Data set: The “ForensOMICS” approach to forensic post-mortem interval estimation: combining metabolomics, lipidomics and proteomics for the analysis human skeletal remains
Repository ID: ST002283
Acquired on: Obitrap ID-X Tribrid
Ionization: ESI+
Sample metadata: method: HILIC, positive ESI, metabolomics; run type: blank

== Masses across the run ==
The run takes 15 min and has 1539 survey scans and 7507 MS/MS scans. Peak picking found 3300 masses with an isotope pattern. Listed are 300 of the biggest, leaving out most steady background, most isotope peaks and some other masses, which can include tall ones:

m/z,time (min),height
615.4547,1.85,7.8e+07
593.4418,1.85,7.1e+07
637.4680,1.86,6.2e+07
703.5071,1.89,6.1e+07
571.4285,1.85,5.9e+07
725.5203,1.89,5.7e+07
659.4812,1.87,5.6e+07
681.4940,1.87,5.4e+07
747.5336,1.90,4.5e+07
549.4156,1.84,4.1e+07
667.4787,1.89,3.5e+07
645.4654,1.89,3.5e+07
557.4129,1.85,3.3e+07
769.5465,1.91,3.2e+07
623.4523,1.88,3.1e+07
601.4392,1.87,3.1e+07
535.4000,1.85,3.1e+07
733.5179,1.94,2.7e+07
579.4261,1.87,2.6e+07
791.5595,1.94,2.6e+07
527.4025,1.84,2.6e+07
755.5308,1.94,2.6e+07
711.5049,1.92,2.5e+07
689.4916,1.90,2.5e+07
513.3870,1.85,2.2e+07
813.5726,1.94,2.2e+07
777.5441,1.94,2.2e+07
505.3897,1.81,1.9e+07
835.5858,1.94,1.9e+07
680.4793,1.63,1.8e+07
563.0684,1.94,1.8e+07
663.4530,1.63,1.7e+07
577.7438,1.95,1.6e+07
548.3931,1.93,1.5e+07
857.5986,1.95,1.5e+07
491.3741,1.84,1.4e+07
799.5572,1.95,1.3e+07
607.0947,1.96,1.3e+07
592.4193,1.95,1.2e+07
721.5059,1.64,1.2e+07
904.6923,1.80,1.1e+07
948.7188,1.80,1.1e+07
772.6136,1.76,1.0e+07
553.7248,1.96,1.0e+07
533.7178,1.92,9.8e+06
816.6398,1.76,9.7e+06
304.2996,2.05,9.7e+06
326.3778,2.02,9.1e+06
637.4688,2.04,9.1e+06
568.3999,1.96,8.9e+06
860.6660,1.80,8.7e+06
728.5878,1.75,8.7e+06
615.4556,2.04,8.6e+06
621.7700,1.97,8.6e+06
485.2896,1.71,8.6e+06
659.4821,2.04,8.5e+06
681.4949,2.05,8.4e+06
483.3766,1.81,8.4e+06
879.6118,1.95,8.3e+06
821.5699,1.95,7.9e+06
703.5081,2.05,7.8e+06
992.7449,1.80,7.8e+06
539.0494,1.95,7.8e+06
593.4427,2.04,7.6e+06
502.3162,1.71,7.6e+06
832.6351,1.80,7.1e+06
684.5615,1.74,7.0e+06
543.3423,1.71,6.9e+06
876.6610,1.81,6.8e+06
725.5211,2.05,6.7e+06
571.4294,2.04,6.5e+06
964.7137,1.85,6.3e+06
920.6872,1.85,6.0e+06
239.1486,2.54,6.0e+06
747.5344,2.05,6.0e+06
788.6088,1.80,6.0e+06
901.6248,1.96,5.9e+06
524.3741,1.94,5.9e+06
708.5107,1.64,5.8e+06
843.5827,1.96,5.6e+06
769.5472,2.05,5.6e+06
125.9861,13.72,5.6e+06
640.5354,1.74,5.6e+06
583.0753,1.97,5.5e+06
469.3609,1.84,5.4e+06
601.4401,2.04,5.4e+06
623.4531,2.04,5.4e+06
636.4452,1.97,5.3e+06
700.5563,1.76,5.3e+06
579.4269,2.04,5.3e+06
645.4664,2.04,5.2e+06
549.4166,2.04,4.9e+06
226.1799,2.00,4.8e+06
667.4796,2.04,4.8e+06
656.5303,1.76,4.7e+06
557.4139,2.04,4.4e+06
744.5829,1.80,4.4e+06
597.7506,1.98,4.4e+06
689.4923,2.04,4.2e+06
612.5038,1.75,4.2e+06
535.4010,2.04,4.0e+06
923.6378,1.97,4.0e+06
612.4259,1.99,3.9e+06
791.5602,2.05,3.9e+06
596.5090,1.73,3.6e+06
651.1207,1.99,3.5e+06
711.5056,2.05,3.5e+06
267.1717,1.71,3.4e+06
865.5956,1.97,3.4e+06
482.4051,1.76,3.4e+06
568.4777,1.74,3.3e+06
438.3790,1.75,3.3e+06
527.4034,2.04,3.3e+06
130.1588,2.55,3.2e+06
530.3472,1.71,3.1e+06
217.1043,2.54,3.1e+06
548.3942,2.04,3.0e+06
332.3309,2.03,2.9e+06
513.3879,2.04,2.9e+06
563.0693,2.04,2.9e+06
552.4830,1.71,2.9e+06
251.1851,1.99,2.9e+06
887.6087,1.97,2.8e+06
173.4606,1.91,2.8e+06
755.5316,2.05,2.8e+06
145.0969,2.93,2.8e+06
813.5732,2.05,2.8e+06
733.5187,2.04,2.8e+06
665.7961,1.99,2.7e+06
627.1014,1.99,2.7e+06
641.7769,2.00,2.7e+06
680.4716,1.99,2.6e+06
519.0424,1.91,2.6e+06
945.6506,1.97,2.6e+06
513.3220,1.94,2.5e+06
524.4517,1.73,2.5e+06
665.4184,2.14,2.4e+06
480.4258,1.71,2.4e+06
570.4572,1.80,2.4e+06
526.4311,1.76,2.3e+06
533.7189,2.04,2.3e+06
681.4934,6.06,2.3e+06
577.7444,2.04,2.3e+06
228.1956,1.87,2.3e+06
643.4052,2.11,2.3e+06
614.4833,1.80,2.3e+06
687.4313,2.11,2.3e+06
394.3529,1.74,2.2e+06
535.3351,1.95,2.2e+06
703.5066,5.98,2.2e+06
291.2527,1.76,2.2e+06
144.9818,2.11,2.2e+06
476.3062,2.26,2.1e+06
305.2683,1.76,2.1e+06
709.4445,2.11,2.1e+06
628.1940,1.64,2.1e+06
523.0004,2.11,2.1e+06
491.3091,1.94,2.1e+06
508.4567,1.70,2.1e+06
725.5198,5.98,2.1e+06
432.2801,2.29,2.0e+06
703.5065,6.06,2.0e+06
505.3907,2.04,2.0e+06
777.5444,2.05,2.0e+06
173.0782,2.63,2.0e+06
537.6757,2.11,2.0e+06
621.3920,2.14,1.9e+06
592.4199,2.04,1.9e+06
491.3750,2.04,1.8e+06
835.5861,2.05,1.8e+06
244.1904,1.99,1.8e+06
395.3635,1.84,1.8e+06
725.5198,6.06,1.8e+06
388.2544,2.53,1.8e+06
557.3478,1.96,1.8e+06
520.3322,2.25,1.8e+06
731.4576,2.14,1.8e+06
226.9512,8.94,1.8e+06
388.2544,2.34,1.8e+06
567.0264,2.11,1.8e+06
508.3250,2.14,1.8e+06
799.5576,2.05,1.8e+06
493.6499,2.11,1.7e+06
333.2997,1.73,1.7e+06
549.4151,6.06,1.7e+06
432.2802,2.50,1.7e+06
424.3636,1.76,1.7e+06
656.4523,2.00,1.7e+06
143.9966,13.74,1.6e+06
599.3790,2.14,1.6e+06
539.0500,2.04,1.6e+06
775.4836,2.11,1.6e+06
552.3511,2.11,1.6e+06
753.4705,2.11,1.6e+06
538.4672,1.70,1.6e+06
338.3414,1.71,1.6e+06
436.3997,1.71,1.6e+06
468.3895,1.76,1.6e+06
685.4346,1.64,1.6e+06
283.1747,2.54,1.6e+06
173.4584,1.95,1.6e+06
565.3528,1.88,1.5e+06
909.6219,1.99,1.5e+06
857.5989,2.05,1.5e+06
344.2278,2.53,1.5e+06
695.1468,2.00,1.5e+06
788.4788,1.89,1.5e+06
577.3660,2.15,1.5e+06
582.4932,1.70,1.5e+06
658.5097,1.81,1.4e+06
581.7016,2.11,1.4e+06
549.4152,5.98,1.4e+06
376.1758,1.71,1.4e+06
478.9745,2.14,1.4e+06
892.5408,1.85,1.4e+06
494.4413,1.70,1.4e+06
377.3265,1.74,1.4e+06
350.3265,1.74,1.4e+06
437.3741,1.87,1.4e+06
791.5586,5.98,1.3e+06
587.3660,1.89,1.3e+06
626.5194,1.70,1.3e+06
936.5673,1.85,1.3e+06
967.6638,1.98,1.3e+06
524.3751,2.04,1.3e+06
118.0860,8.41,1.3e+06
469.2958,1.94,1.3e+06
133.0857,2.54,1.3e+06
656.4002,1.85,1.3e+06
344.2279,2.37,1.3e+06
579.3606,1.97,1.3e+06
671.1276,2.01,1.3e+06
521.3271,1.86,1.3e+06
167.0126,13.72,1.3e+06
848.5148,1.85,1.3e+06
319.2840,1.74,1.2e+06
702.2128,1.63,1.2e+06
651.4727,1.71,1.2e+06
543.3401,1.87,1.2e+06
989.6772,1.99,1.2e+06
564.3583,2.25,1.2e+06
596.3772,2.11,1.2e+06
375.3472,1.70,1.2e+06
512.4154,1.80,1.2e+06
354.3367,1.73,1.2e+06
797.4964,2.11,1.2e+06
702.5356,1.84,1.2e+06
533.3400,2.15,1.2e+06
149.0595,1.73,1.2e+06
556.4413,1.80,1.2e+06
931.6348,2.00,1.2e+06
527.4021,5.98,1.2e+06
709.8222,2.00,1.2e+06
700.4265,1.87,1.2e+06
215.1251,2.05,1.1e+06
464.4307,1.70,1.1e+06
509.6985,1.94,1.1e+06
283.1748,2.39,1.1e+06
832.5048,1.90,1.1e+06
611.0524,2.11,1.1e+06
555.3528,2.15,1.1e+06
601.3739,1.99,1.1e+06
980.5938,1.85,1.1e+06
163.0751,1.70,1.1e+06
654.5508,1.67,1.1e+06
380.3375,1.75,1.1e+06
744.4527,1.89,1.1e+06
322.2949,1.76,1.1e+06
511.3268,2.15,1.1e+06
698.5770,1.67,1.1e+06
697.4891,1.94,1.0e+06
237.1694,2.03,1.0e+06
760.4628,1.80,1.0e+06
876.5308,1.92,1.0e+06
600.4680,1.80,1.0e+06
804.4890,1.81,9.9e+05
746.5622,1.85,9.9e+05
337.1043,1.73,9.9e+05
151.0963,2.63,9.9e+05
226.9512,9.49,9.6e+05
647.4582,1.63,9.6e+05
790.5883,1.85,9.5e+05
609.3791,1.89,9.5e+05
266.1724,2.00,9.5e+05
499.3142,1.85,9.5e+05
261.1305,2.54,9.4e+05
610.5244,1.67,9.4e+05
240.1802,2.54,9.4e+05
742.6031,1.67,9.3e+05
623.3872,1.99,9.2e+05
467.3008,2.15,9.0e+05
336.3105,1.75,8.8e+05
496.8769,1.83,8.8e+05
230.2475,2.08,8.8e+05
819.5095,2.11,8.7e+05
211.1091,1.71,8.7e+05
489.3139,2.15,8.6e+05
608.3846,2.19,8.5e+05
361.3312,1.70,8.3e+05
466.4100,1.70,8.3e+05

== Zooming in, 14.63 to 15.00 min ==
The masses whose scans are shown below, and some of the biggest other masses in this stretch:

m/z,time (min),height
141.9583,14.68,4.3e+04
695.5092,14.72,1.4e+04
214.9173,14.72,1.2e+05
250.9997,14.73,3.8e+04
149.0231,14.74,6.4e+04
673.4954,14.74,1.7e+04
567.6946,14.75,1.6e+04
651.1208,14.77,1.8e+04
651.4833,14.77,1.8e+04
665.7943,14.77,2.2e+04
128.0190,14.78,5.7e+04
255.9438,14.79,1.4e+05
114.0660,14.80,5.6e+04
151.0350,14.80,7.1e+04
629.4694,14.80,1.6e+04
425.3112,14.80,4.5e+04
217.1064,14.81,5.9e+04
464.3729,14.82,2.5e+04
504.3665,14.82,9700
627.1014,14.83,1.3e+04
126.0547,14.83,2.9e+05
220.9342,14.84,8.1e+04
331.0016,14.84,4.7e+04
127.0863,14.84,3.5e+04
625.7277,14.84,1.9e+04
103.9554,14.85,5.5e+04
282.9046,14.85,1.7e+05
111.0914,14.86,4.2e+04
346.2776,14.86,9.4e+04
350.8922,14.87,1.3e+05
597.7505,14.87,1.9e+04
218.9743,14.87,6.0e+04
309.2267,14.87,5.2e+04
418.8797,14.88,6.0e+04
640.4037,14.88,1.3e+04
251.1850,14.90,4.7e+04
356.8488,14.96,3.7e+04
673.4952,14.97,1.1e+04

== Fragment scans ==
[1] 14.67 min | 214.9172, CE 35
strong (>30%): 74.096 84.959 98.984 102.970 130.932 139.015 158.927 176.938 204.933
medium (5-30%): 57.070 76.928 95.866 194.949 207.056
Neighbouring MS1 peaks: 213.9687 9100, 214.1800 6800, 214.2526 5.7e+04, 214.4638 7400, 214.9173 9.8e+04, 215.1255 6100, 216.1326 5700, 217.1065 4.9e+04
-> Likely inorganic or metal-containing ion.

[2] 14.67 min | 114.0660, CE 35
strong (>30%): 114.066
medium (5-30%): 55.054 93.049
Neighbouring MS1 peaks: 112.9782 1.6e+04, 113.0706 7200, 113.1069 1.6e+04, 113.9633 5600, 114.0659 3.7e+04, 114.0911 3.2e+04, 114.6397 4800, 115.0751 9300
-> Tentative composition C4H8N3O+. A better scan would help confirm this. The spectrum may be mixed.

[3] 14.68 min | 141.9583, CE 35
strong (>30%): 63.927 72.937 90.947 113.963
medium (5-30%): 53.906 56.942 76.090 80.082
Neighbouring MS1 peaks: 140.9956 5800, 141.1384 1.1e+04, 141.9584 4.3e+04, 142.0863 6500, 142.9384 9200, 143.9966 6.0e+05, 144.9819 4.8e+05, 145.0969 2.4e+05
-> Likely inorganic or metal-containing ion.

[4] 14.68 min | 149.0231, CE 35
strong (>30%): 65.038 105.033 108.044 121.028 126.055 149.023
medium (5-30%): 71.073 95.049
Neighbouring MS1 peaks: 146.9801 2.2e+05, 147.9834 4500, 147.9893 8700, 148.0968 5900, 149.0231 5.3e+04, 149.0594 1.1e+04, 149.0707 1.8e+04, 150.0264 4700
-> Composition C8H5O3+; not identified further.
Peak formulas, by exact mass:
- 149.023 C8H5O3+ (precursor)
- 121.028 C7H5O2+ loss of CO
- 105.033 C7H5O+ loss of CO2
- 65.038 C5H5+ loss of C3O3

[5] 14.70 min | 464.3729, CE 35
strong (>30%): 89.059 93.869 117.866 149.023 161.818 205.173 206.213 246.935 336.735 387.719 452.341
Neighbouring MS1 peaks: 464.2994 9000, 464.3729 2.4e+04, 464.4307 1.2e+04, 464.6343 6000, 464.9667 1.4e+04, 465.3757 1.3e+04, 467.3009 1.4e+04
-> Tentative composition C28H50NO4+. Much of the strong signal is not assigned to this ion. The spectrum may be mixed.

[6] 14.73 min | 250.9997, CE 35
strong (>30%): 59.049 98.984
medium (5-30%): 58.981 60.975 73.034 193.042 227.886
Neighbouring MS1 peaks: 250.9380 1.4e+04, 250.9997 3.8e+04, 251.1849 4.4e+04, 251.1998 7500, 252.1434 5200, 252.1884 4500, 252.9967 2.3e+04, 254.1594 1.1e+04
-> Tentatively Bis-(1-chloro-2-propyl) phosphate, CC(CCl)OP(=O)(O)OC(C)CCl (C6H13Cl2O4P, [M+H]+). The spectrum may be mixed.
Ranked candidates for C6H13Cl2O4P [M+H]+:
- Bis-(1-chloro-2-propyl) phosphate, CC(CCl)OP(=O)(O)OC(C)CCl 0.63
- not listed 0.37
Peak formulas, by exact mass:
- 59.049 C3H7O+ loss of C3H7Cl2O3P

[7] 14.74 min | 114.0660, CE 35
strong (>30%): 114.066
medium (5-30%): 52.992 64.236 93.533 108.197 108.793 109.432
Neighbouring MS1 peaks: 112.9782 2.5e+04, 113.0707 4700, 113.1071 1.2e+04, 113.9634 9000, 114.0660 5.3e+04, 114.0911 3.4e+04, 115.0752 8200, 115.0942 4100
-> Tentative composition C4H8N3O+. A better scan would help confirm this.

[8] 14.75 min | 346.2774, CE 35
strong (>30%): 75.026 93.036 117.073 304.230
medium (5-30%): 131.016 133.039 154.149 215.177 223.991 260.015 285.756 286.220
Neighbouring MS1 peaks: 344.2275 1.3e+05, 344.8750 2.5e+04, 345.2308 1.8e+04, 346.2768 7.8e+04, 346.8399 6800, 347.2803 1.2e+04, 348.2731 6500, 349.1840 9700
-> Candidate ion formulas, none certain: C19H40NO2S+, score 0.22. Mass differences fit C3H6 to 304.230.

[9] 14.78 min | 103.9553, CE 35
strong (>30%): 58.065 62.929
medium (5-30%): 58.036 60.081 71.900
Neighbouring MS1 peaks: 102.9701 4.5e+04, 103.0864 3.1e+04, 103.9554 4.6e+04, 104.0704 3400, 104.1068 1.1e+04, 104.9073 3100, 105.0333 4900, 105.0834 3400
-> No annotation.

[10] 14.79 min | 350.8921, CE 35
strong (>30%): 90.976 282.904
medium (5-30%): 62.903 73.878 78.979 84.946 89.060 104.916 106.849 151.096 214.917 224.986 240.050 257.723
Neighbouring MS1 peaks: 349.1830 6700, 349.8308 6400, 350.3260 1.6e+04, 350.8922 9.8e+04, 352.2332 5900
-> Likely inorganic or metal-containing ion.

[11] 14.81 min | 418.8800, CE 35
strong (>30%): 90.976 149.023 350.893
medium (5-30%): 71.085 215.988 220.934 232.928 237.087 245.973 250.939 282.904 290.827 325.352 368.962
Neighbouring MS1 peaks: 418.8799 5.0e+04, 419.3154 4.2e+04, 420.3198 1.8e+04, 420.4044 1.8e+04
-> Likely inorganic or metal-containing ion.

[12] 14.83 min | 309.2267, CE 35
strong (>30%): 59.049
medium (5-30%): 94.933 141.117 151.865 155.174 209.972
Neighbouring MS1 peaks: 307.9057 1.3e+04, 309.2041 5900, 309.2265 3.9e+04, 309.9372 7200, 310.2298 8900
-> Tentatively PPG (5), CC(O)COC(C)COC(C)COC(C)COC(C)CO (C15H32O6, [M+H]+).
Ranked candidates for C15H32O6 [M+H]+:
- PPG (5), CC(O)COC(C)COC(C)COC(C)COC(C)CO 0.65
- not listed 0.35
Peak formulas, by exact mass:
- 59.049 C3H7O+

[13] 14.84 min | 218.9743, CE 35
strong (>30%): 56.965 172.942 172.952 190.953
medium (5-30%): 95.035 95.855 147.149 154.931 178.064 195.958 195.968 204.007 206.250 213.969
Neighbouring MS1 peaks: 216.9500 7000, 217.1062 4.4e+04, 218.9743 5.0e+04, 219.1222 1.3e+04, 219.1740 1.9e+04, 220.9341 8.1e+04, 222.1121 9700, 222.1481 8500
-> Likely inorganic or metal-containing ion.

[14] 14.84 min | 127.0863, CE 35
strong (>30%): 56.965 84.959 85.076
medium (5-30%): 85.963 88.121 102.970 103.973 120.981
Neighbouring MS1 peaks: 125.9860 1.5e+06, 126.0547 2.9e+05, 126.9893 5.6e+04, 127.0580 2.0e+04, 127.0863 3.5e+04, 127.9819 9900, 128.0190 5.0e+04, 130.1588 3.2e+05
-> Likely formula C6H10N2O ([M+H]+, ion C6H11N2O+). Much of the strong signal is not assigned to this ion. The spectrum may be mixed.

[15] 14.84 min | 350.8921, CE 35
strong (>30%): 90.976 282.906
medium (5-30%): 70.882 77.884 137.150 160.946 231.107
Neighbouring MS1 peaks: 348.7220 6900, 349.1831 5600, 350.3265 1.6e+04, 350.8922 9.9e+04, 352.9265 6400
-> Likely inorganic or metal-containing ion.

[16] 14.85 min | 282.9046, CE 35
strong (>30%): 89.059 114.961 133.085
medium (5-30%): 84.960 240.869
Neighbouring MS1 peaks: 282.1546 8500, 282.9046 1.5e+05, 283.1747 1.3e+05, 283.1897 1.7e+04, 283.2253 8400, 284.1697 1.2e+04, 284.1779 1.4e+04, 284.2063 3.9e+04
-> Likely inorganic or metal-containing ion. A better scan would help confirm this. The spectrum may be mixed.

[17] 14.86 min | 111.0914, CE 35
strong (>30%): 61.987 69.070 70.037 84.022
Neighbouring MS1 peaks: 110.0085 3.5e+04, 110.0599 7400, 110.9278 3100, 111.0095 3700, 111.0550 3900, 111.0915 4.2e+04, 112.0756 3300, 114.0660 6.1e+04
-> Tentative composition C6H11N2+. Much of the strong signal is not assigned to this ion.

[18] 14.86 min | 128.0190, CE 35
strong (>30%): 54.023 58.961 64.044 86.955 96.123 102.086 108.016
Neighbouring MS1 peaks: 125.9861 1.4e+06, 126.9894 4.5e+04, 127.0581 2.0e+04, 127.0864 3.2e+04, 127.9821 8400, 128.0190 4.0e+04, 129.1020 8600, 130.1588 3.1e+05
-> Likely inorganic or metal-containing ion. A better scan would help confirm this.

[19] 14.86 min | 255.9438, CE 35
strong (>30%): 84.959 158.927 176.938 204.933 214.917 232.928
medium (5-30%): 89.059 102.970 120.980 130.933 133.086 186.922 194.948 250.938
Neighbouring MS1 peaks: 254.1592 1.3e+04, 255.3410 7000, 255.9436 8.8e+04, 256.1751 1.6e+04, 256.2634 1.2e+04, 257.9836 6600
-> Likely inorganic or metal-containing ion.

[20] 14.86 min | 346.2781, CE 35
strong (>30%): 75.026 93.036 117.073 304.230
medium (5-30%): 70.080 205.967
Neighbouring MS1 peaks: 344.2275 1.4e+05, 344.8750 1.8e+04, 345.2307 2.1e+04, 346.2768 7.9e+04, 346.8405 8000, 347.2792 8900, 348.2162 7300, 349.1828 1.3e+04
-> Candidate ion formulas, none certain: C19H40NO2S+, score 0.30. Mass differences fit C3H6 to 304.230.

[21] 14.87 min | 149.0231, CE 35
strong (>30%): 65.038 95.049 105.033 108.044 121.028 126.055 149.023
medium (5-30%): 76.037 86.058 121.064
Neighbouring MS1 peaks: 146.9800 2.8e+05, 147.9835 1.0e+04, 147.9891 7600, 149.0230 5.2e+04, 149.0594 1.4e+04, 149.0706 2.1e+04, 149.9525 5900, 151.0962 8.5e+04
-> Composition C8H5O3+; not identified further.

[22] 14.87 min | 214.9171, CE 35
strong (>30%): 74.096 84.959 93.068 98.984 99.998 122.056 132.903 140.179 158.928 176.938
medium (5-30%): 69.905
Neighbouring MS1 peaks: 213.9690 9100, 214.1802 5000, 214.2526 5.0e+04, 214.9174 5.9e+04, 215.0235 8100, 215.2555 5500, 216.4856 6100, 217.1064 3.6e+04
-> Likely inorganic or metal-containing ion.

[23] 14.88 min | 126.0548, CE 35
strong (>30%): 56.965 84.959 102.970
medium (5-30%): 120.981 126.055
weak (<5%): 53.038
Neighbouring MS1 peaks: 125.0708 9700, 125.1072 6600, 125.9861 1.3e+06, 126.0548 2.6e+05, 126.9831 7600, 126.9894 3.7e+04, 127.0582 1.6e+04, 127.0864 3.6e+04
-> Composition C6H8NO2+; not identified further. Much of the strong signal is not assigned to this ion. The spectrum may be mixed.

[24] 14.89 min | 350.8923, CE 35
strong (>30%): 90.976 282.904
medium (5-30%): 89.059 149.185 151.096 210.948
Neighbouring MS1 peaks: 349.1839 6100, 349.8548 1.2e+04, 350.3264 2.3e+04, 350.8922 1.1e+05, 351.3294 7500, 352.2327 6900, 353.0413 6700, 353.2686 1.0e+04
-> Likely inorganic or metal-containing ion.

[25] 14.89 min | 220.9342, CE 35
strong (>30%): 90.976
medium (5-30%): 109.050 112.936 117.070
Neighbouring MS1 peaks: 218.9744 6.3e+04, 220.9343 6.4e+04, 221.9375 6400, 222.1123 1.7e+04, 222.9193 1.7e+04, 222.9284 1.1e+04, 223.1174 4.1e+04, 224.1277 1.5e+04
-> Likely inorganic or metal-containing ion.

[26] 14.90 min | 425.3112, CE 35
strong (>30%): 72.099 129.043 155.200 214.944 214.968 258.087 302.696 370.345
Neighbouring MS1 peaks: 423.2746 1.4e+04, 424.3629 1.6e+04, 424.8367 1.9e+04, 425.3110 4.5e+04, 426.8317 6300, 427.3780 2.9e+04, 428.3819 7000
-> Tentative composition C21H45O8+. A better scan would help confirm this. Much of the strong signal is not assigned to this ion.

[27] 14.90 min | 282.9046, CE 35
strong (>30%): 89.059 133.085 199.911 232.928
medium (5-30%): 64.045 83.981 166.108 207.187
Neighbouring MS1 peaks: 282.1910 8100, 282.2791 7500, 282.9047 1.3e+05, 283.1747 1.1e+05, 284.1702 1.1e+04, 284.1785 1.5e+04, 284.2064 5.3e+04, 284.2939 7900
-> Likely inorganic or metal-containing ion. A better scan would help confirm this. The spectrum may be mixed.

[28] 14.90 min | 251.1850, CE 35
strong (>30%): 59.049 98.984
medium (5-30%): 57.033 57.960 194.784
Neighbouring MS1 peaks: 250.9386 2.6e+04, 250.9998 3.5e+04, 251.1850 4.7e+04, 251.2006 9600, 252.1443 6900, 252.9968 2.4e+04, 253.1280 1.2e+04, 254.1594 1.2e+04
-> Tentative composition C12H27O5+. Much of the strong signal is not assigned to this ion. The spectrum may be mixed.

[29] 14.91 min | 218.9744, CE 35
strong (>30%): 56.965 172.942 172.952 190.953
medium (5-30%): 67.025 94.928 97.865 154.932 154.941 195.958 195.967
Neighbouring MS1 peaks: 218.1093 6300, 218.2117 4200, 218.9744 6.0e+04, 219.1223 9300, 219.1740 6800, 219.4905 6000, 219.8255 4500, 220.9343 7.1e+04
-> Likely inorganic or metal-containing ion.

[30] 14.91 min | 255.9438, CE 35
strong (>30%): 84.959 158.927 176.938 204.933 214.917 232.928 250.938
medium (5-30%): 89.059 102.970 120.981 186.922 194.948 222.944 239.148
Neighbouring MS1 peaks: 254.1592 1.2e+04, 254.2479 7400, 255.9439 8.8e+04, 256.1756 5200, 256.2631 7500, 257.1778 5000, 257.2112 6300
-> Likely inorganic or metal-containing ion.

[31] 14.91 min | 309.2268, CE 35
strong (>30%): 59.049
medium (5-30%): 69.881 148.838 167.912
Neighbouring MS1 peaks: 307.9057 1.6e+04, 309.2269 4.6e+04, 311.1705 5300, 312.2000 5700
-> Tentatively PPG (5), CC(O)COC(C)COC(C)COC(C)COC(C)CO (C15H32O6, [M+H]+).
Ranked candidates for C15H32O6 [M+H]+:
- PPG (5), CC(O)COC(C)COC(C)COC(C)COC(C)CO 0.59
- not listed 0.41
Peak formulas, by exact mass:
- 59.049 C3H7O+

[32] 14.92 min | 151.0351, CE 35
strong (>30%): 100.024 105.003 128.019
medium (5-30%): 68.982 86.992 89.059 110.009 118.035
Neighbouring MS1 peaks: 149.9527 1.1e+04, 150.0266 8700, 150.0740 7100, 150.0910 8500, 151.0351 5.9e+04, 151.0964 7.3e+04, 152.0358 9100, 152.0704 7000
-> Likely magnesium adduct ion: MgC5H7N2O2+. The spectrum may be mixed.

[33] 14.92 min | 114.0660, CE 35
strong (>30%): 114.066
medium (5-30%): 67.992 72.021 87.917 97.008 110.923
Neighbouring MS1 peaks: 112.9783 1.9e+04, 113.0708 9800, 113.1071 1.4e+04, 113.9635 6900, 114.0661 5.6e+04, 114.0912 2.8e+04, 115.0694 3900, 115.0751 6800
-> Composition C4H8N3O+; not identified further. A better scan would help confirm this.

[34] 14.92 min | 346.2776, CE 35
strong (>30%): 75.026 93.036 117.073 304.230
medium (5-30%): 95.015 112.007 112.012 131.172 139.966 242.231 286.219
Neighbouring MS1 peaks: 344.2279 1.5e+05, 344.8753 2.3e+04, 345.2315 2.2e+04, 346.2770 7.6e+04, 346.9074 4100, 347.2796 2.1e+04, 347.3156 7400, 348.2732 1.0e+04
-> Candidate ion formulas, none certain: C19H40NO2S+, score 0.35. Mass differences fit C3H6 to 304.230.

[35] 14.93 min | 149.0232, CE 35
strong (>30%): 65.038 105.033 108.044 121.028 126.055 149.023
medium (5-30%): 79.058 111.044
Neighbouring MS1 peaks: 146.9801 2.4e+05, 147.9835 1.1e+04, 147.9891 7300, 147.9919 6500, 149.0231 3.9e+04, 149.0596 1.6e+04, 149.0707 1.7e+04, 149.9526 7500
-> Composition C8H5O3+; not identified further.
Peak formulas, by exact mass:
- 149.023 C8H5O3+ (precursor)
- 121.028 C7H5O2+ loss of CO
- 105.033 C7H5O+ loss of CO2
- 65.038 C5H5+ loss of C3O3

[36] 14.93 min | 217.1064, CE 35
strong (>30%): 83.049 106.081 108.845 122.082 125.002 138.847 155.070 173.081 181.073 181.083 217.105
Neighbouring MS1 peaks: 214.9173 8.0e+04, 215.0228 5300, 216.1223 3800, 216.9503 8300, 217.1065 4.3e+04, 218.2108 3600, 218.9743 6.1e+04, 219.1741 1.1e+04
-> Tentative composition C10H17O5+. A better scan would help confirm this.

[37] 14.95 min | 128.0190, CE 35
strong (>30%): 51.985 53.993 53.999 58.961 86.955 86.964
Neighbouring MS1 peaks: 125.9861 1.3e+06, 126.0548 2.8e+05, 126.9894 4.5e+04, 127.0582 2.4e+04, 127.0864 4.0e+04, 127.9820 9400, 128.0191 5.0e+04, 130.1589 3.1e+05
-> Likely inorganic or metal-containing ion. A better scan would help confirm this.

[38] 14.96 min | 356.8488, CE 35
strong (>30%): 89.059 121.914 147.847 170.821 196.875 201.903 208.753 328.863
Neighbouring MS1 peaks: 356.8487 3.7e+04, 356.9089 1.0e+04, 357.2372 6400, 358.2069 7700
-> Likely inorganic or metal-containing ion.

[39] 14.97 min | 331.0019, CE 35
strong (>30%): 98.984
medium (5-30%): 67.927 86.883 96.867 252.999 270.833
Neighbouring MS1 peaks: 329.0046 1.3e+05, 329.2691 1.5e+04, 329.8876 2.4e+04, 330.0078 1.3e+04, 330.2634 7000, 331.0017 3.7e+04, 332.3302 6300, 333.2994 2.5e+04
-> Likely inorganic or metal-containing ion.

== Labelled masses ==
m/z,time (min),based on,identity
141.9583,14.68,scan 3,probably an inorganic or metal-containing ion
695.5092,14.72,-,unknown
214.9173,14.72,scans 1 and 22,probably an inorganic or metal-containing ion
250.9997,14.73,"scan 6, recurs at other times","tentatively Bis-(1-chloro-2-propyl) phosphate, C6H13Cl2O4P [M+H]+ (the spectrum may be mixed), usually a lab contaminant (perhaps background, or a peak's tail)"
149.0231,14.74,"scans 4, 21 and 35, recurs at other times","C8H5O3+ (perhaps background, or a peak's tail)"
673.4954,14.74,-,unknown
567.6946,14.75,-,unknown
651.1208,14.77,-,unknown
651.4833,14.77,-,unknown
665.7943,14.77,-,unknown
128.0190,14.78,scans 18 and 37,probably an inorganic or metal-containing ion
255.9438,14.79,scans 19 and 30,probably an inorganic or metal-containing ion
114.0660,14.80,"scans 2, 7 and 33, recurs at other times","tentatively C4H8N3O+ (the spectrum may be mixed) (perhaps background, or a peak's tail)"
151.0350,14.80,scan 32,probably a magnesium adduct ion
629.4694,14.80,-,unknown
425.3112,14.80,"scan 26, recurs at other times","tentatively C21H45O8+ (the spectrum may be mixed) (perhaps background, or a peak's tail)"
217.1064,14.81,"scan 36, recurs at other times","tentatively C10H17O5+ (perhaps background, or a peak's tail)"
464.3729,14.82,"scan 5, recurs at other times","tentatively C28H50NO4+ (the spectrum may be mixed) (perhaps background, or a peak's tail)"
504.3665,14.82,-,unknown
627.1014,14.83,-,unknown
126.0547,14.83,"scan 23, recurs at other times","probably C6H8NO2+ (the spectrum may be mixed) (perhaps background, or a peak's tail)"
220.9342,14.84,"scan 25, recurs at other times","probably an inorganic or metal-containing ion (perhaps background, or a peak's tail)"
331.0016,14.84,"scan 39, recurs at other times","probably an inorganic or metal-containing ion (perhaps background, or a peak's tail)"
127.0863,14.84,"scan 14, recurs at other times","probably C6H10N2O [M+H]+ (the spectrum may be mixed) (perhaps background, or a peak's tail)"
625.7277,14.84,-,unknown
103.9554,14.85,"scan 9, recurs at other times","unknown (perhaps background, or a peak's tail)"
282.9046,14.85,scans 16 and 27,probably an inorganic or metal-containing ion
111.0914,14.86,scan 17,tentatively C6H11N2+ (the spectrum may be mixed)
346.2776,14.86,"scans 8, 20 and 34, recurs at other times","unknown (perhaps background, or a peak's tail)"
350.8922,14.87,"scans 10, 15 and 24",probably an inorganic or metal-containing ion
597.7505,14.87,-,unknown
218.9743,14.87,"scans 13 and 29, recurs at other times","probably an inorganic or metal-containing ion (perhaps background, or a peak's tail)"
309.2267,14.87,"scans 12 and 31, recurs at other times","tentatively PPG (5), C15H32O6 [M+H]+, usually a lab contaminant (perhaps background, or a peak's tail)"
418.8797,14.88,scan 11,probably an inorganic or metal-containing ion
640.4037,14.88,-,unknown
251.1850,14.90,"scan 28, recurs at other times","tentatively C12H27O5+ (the spectrum may be mixed) (perhaps background, or a peak's tail)"
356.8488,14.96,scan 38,probably an inorganic or metal-containing ion
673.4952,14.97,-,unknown